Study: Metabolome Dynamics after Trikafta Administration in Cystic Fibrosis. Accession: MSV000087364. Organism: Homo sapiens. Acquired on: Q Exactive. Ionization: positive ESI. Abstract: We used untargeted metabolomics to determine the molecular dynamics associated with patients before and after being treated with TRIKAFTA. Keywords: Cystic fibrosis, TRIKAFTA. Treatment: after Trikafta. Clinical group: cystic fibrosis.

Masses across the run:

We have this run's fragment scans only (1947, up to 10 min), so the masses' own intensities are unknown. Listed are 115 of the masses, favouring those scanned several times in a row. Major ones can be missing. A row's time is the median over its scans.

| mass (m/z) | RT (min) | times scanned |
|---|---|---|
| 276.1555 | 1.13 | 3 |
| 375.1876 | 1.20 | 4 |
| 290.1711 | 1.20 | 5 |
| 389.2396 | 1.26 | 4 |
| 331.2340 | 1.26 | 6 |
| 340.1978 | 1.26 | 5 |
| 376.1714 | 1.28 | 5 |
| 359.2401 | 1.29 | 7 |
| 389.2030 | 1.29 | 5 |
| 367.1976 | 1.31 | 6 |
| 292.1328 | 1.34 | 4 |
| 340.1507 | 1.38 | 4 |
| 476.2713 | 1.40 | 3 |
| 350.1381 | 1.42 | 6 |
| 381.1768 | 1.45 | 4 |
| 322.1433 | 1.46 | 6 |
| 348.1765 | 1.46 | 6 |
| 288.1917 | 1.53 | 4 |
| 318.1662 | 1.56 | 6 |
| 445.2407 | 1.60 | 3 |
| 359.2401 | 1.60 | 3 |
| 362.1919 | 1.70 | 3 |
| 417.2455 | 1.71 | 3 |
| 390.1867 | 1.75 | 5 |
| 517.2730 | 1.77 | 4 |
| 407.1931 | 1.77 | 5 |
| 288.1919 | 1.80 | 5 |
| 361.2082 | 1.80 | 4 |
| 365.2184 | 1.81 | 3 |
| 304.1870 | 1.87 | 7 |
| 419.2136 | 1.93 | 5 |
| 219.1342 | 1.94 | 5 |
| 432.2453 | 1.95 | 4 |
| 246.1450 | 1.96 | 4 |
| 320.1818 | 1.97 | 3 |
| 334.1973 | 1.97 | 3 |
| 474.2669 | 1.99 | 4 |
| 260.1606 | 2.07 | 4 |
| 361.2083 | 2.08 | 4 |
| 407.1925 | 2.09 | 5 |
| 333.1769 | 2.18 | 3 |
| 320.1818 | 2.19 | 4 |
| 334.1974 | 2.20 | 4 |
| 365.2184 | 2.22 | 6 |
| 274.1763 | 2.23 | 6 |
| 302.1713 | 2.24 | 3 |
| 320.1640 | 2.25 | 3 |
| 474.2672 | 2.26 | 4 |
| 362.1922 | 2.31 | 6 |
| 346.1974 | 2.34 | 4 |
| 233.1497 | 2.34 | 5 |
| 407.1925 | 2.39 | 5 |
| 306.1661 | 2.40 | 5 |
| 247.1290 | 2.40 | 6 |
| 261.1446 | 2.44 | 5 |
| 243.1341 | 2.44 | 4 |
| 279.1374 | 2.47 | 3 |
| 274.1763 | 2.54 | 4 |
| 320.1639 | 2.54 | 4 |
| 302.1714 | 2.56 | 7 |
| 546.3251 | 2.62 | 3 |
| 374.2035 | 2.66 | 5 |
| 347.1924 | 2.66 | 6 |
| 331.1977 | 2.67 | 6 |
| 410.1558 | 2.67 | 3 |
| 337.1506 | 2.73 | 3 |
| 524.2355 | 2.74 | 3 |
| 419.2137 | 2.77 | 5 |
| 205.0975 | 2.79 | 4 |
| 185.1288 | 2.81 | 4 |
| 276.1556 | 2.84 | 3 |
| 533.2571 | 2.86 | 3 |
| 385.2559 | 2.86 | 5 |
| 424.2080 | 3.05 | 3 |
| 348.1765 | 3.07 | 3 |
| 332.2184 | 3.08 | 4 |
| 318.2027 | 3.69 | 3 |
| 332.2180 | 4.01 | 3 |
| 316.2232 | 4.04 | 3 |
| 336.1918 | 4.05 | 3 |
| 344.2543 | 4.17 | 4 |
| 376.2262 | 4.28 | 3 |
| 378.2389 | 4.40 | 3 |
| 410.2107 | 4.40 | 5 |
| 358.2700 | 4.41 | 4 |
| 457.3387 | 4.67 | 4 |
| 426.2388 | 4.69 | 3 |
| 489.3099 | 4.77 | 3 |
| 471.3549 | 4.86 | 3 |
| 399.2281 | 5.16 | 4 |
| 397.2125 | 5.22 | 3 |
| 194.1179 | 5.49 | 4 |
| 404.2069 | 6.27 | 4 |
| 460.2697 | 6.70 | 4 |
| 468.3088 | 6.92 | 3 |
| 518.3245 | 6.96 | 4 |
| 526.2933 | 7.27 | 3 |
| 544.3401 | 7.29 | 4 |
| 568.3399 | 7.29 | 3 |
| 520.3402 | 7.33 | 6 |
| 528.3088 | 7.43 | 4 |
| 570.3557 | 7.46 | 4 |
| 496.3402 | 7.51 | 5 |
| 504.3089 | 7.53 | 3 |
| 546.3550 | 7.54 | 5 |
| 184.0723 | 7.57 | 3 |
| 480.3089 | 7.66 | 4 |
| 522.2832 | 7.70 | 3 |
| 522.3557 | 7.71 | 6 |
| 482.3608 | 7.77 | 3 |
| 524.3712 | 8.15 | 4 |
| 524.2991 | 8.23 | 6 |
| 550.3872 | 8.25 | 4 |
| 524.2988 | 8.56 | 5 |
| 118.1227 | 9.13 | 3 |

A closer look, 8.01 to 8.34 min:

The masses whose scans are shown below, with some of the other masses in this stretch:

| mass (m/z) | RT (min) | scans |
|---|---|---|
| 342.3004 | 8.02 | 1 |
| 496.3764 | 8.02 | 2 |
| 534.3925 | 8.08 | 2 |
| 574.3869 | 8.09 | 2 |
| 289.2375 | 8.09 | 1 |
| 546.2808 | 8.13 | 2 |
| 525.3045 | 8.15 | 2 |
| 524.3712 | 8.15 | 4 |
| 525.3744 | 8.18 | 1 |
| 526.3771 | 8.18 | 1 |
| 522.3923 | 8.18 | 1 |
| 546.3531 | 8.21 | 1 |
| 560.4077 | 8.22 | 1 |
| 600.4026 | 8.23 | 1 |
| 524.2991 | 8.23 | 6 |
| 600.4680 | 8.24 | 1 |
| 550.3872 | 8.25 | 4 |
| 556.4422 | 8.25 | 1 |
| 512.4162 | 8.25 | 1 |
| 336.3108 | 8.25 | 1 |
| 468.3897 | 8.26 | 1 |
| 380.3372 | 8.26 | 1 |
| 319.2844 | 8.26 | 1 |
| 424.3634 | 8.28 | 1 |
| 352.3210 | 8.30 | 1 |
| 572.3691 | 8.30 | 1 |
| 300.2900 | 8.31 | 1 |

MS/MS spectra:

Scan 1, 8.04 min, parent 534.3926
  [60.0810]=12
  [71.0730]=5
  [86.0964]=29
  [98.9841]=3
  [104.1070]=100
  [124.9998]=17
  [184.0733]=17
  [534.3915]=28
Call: Composition C28H57NO6P+; not identified further. (p = 0.99).
Peak formulas, by exact mass:
60.0810: C3H10N+
86.0964: C5H12N+
104.1070: C5H14NO+
124.9998: C2H6O4P+
184.0733: C5H15NO4P+
534.3915: C28H57NO6P+ precursor

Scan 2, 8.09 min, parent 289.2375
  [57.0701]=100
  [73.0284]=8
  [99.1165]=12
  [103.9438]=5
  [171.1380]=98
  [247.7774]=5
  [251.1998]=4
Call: [M+H]+ of C16H32O4; best candidate, uncertain: 2-(2-butoxyethoxy)ethyl 2-ethylhexanoate, CCCCOCCOCCOC(=O)C(CC)CCCC. (p = 0.52).
Ranked candidates for C16H32O4 [M+H]+:
2-(2-butoxyethoxy)ethyl 2-ethylhexanoate, CCCCOCCOCCOC(=O)C(CC)CCCC 0.52
none of these 0.48
Peak formulas, by exact mass:
57.0701: C4H9+
73.0284: C3H5O2+
99.1165: C7H15+
171.1380: C10H19O2+

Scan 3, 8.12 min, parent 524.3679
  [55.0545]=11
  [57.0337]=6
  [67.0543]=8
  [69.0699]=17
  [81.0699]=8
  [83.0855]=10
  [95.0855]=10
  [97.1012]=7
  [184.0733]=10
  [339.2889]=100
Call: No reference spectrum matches. No confident formula. Small ions: 97.1012 C7H13+, 95.0855 C7H11+, 83.0855 C6H11+, 81.0699 C6H9+, 69.0699 C5H9+, 67.0543 C5H7+, 57.0337 C3H5O+, 55.0545 C4H7+.

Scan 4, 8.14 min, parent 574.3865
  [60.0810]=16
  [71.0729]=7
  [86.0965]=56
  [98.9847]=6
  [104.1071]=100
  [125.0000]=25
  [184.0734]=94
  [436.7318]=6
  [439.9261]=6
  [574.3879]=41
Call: LPC 22:3, C30H56NO7P, [M+H]+; lysophosphatidylcholine by its class-specific fragments.
Peak formulas, by exact mass:
60.0810: C3H10N+
86.0965: C5H12N+
98.9847: H4O4P+
104.1071: C5H14NO+
125.0000: C2H6O4P+
184.0734: C5H15NO4P+
574.3879: C30H57NO7P+ precursor

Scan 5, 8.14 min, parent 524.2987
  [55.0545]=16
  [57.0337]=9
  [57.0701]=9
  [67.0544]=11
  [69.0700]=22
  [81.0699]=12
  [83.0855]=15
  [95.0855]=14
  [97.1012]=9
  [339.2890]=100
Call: Composition C24H47NO9P+; not identified further. (p = 1.00).
Peak formulas, by exact mass:
55.0545: C4H7+
57.0337: C3H5O+
57.0701: C4H9+
67.0544: C5H7+
69.0700: C5H9+
81.0699: C6H9+
83.0855: C6H11+
95.0855: C7H11+
97.1012: C7H13+
339.2890: C21H39O3+

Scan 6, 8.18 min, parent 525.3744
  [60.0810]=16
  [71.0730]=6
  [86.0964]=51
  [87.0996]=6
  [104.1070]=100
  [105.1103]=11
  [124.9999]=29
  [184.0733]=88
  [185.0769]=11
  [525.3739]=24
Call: Composition C26H55NO7P+; not identified further. The selected precursor is its M+1 isotope peak. (p = 0.97)

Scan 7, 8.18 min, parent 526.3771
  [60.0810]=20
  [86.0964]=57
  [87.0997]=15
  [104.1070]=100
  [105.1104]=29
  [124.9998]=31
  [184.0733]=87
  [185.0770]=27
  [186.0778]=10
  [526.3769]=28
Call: Best ion formula, uncertain: C26H55NO7P+. The selected precursor is its M+2 isotope peak. (p = 0.60)

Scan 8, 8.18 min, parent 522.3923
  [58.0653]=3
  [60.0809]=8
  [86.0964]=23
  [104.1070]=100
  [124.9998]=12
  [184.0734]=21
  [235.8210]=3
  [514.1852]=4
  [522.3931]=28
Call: [M+H]+ of LPC O-19:1, C27H56NO6P. (p = 0.95).
Peak formulas, by exact mass:
60.0809: C3H10N+
86.0964: C5H12N+
104.1070: C5H14NO+
124.9998: C2H6O4P+
184.0734: C5H15NO4P+
522.3931: C27H57NO6P+ precursor

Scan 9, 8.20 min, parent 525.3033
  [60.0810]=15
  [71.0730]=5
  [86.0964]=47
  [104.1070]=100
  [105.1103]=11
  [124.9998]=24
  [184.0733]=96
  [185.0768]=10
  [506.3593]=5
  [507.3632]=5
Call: Probably LPS 18:1, C24H46NO9P, as [M+H]+. The selected precursor is its M+1 isotope peak. (p = 0.81)

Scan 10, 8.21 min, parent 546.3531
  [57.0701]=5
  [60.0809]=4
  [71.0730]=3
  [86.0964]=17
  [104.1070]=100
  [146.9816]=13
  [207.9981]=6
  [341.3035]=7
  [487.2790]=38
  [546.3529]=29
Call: C26H54NNaO7P+; most likely C26H54NO7P as [M+Na]+. No structure assigned. (p = 0.97).
Peak formulas, by exact mass:
57.0701: C4H9+
60.0809: C3H10N+
86.0964: C5H12N+
104.1070: C5H14NO+
146.9816: C2H5NaO4P+
207.9981: C3H8NNaO6P+
487.2790: C23H45NaO7P+
546.3529: C26H54NNaO7P+ precursor

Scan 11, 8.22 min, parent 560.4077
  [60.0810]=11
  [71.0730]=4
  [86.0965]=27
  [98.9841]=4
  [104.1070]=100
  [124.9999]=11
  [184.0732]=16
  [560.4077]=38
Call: C30H59NO6P+; most likely C30H58NO6P as [M+H]+. No structure assigned. (p = 0.97).
Peak formulas, by exact mass:
60.0810: C3H10N+
86.0965: C5H12N+
104.1070: C5H14NO+
124.9999: C2H6O4P+
184.0732: C5H15NO4P+
560.4077: C30H59NO6P+ precursor

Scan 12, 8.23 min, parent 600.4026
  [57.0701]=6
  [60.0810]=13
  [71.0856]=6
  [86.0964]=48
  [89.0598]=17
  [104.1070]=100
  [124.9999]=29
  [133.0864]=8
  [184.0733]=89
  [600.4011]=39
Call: Level 3: LPC 24:4 | C32H58NO7P | [M+H]+.
Peak formulas, by exact mass:
57.0701: C4H9+
60.0810: C3H10N+
71.0856: C5H11+
86.0964: C5H12N+
104.1070: C5H14NO+
124.9999: C2H6O4P+
184.0733: C5H15NO4P+
600.4011: C32H59NO7P+ precursor

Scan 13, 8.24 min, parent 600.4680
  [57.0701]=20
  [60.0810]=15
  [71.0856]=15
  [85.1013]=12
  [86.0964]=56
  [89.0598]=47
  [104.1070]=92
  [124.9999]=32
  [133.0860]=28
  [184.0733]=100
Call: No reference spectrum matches. No confident formula. Small ions: 133.0860 C6H13O3+, 104.1070 C5H14NO+, 89.0598 C4H9O2+, 86.0964 C5H12N+, 85.1013 C6H13+, 71.0856 C5H11+, 60.0810 C3H10N+, 57.0701 C4H9+.

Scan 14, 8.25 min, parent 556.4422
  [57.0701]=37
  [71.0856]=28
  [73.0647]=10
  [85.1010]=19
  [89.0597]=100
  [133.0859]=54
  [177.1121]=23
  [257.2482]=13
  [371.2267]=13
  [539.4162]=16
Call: [M+NH4]+ of C28H58O9; probably Octaethylene glycol monododecyl ether, CCCCCCCCCCCCOCCOCCOCCOCCOCCOCCOCCOCCO or a near isomer. (p = 0.72).
Peak formulas, by exact mass:
57.0701: C4H9+
71.0856: C5H11+
73.0647: C4H9O+
85.1010: C6H13+
89.0597: C4H9O2+
133.0859: C6H13O3+
177.1121: C8H17O4+
257.2482: C16H33O2+
371.2267: C16H35O9+
539.4162: C28H59O9+

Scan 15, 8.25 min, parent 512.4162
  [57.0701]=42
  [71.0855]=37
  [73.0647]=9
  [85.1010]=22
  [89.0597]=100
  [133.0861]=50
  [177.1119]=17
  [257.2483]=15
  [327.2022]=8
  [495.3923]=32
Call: Tentatively Dodecylheptaglycol, CCCCCCCCCCCCOCCOCCOCCOCCOCCOCCOCCO or a related isomer (C26H54O8, [M+NH4]+). (p = 0.52).
Peak formulas, by exact mass:
57.0701: C4H9+
71.0855: C5H11+
73.0647: C4H9O+
85.1010: C6H13+
89.0597: C4H9O2+
133.0861: C6H13O3+
177.1119: C8H17O4+
257.2483: C16H33O2+
327.2022: C14H31O8+

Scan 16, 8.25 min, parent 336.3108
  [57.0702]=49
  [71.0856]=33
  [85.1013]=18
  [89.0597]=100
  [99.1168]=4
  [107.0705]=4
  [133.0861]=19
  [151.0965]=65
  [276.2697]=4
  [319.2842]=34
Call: [M+NH4]+ of C18H38O4; probably Triethylene Glycol Monododecyl Ether, CCCCCCCCCCCCOCCOCCOCCO or a near isomer. (p = 0.79).
Peak formulas, by exact mass:
57.0702: C4H9+
71.0856: C5H11+
85.1013: C6H13+
99.1168: C7H15+
107.0705: C4H11O3+
151.0965: C6H15O4+
319.2842: C18H39O4+

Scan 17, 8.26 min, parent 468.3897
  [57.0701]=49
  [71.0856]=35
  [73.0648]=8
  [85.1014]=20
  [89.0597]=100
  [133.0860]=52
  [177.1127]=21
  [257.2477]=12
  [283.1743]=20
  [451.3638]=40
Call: Tentatively Hexaethylene glycol monododecyl ether, CCCCCCCCCCCCOCCOCCOCCOCCOCCOCCO or a related isomer (C24H50O7, [M+NH4]+). (p = 0.56).
Peak formulas, by exact mass:
57.0701: C4H9+
71.0856: C5H11+
73.0648: C4H9O+
85.1014: C6H13+
257.2477: C16H33O2+
283.1743: C12H27O7+
451.3638: C24H51O7+

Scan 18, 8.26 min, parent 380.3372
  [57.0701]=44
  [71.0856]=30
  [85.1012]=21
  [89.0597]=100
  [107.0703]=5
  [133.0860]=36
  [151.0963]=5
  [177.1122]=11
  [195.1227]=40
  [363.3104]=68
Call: [M+NH4]+ of C20H42O5; probably 3,6,9,12-Tetraoxatetracosan-1-ol, CCCCCCCCCCCCOCCOCCOCCOCCO or a near isomer. (p = 0.79). Class: Organooxygen compounds.
Peak formulas, by exact mass:
57.0701: C4H9+
71.0856: C5H11+
85.1012: C6H13+
107.0703: C4H11O3+
151.0963: C6H15O4+
195.1227: C8H19O5+
363.3104: C20H43O5+

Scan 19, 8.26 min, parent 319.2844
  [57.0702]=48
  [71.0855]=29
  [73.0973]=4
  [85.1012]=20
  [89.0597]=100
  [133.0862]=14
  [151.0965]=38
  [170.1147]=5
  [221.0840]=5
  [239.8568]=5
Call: Elutes with scan 16, and the two masses fit one molecule, C18H38O4, as [M+NH4]+ there and [M+H]+ here. Putatively Triethylene Glycol Monododecyl Ether (C18H38O4, [M+H]+): CCCCCCCCCCCCOCCOCCOCCO Chain, branch and double-bond positions are not determined.
Peak formulas, by exact mass:
57.0702: C4H9+
71.0855: C5H11+
85.1012: C6H13+
151.0965: C6H15O4+

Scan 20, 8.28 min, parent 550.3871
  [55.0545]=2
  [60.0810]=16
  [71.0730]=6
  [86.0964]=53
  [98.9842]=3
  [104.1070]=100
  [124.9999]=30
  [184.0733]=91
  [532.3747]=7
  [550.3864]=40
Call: lysophosphatidylcholine; LPC 20:1; C28H56NO7P; [M+H]+.
Peak formulas, by exact mass:
60.0810: C3H10N+
86.0964: C5H12N+
104.1070: C5H14NO+
124.9999: C2H6O4P+
184.0733: C5H15NO4P+
532.3747: C28H55NO6P+
550.3864: C28H57NO7P+ precursor

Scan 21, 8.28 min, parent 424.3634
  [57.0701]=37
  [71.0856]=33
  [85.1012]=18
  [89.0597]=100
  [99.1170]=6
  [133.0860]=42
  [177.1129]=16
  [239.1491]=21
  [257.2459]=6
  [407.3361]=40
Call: [M+NH4]+ of C22H46O6; probably Laureth-5, CCCCCCCCCCCCOCCOCCOCCOCCOCCO or a near isomer. (p = 0.74).
Peak formulas, by exact mass:
57.0701: C4H9+
71.0856: C5H11+
85.1012: C6H13+
99.1170: C7H15+
239.1491: C10H23O6+
407.3361: C22H47O6+

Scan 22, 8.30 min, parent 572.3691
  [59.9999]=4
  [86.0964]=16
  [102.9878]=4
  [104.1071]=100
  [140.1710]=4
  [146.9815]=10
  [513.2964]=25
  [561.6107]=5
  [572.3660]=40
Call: Comes out with scan 20, and the two masses fit one molecule, C28H56NO7P, as [M+H]+ there and [M+Na]+ here. The ion is then C28H56NNaO7P+.
Peak formulas, by exact mass:
86.0964: C5H12N+
104.1071: C5H14NO+
146.9815: C2H5NaO4P+
513.2964: C25H47NaO7P+
572.3660: C28H56NNaO7P+ precursor

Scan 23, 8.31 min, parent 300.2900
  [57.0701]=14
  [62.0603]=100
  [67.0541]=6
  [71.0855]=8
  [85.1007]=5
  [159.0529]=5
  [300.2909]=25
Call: Putatively Palmitoylethanolamide (C18H37NO2, [M+H]+): CCCCCCCCCCCCCCCC(=O)NCCO Chain, branch and double-bond positions are not determined.
Peak formulas, by exact mass:
57.0701: C4H9+
62.0603: C2H8NO+
67.0541: C5H7+
71.0855: C5H11+
85.1007: C6H13+
300.2909: C18H38NO2+ precursor

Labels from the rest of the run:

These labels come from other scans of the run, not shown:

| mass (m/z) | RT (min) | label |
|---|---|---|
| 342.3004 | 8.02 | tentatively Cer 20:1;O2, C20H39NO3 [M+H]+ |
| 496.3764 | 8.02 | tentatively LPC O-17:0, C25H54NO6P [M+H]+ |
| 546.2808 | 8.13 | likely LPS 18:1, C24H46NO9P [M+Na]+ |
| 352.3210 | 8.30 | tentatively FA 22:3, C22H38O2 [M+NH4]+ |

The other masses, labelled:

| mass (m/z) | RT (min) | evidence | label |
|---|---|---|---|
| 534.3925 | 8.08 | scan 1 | C28H57NO6P+ |
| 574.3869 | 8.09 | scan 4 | LPC 22:3, C30H56NO7P [M+H]+ |
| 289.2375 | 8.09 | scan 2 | tentatively 2-(2-butoxyethoxy)ethyl 2-ethylhexanoate, C16H32O4 [M+H]+, usually a lab contaminant |
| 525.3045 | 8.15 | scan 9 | perhaps an isotope peak of C24H47NO9P+ |
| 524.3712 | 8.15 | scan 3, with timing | probably [M+H]+ of the molecule that gives 546.3531 (C26H54NO7P) |
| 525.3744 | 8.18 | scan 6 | perhaps an isotope peak of C26H55NO7P+ |
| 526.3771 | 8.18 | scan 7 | perhaps an isotope peak of C26H55NO7P+ |
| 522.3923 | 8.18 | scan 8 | LPC O-19:1, C27H56NO6P [M+H]+ |
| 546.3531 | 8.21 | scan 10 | probably C26H54NO7P [M+Na]+ |
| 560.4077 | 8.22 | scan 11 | probably C30H58NO6P [M+H]+ |
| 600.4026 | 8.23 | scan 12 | LPC 24:4, C32H58NO7P [M+H]+ |
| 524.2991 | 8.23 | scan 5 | C24H47NO9P+ |
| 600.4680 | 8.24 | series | probably a PEG-type polymer or detergent, one of a series with steps of C2H4O |
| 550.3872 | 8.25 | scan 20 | LPC 20:1, C28H56NO7P [M+H]+ |
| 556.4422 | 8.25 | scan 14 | likely Octaethylene glycol monododecyl ether or an isomer, C28H58O9 [M+NH4]+, usually a lab contaminant |
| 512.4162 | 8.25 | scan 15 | tentatively Dodecylheptaglycol or an isomer, C26H54O8 [M+NH4]+, usually a lab contaminant |
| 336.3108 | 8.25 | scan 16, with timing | probably [M+NH4]+ of the molecule that gives 319.2844 (putatively Triethylene Glycol Monododecyl Ether or an isomer), usually a lab contaminant |
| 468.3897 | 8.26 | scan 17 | tentatively Hexaethylene glycol monododecyl ether or an isomer, C24H50O7 [M+NH4]+, usually a lab contaminant |
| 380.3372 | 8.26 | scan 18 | likely 3,6,9,12-Tetraoxatetracosan-1-ol or an isomer, C20H42O5 [M+NH4]+, usually a lab contaminant |
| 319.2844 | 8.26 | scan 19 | putatively Triethylene Glycol Monododecyl Ether or an isomer, C18H38O4 [M+H]+, usually a lab contaminant |
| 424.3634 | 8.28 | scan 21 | likely Laureth-5 or an isomer, C22H46O6 [M+NH4]+, usually a lab contaminant |
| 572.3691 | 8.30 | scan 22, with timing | probably [M+Na]+ of the molecule that gives 550.3872 (LPC 20:1) |
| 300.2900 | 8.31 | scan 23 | putatively Palmitoylethanolamide or an isomer, C18H37NO2 [M+H]+ |

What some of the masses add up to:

- At 8.21 min, 2 masses probably come from one molecule, C26H54NO7P: 546.3531 [M+Na]+ and 524.3712 [M+H]+.
- At 8.25 min, 2 masses probably come from one molecule, LPC 20:1 (C28H56NO7P): 550.3872 [M+H]+ and 572.3691 [M+Na]+.
- At 8.26 min, 2 masses probably come from one molecule, putatively Triethylene Glycol Monododecyl Ether or an isomer (C18H38O4), usually a lab contaminant: 319.2844 [M+H]+ and 336.3108 [M+NH4]+.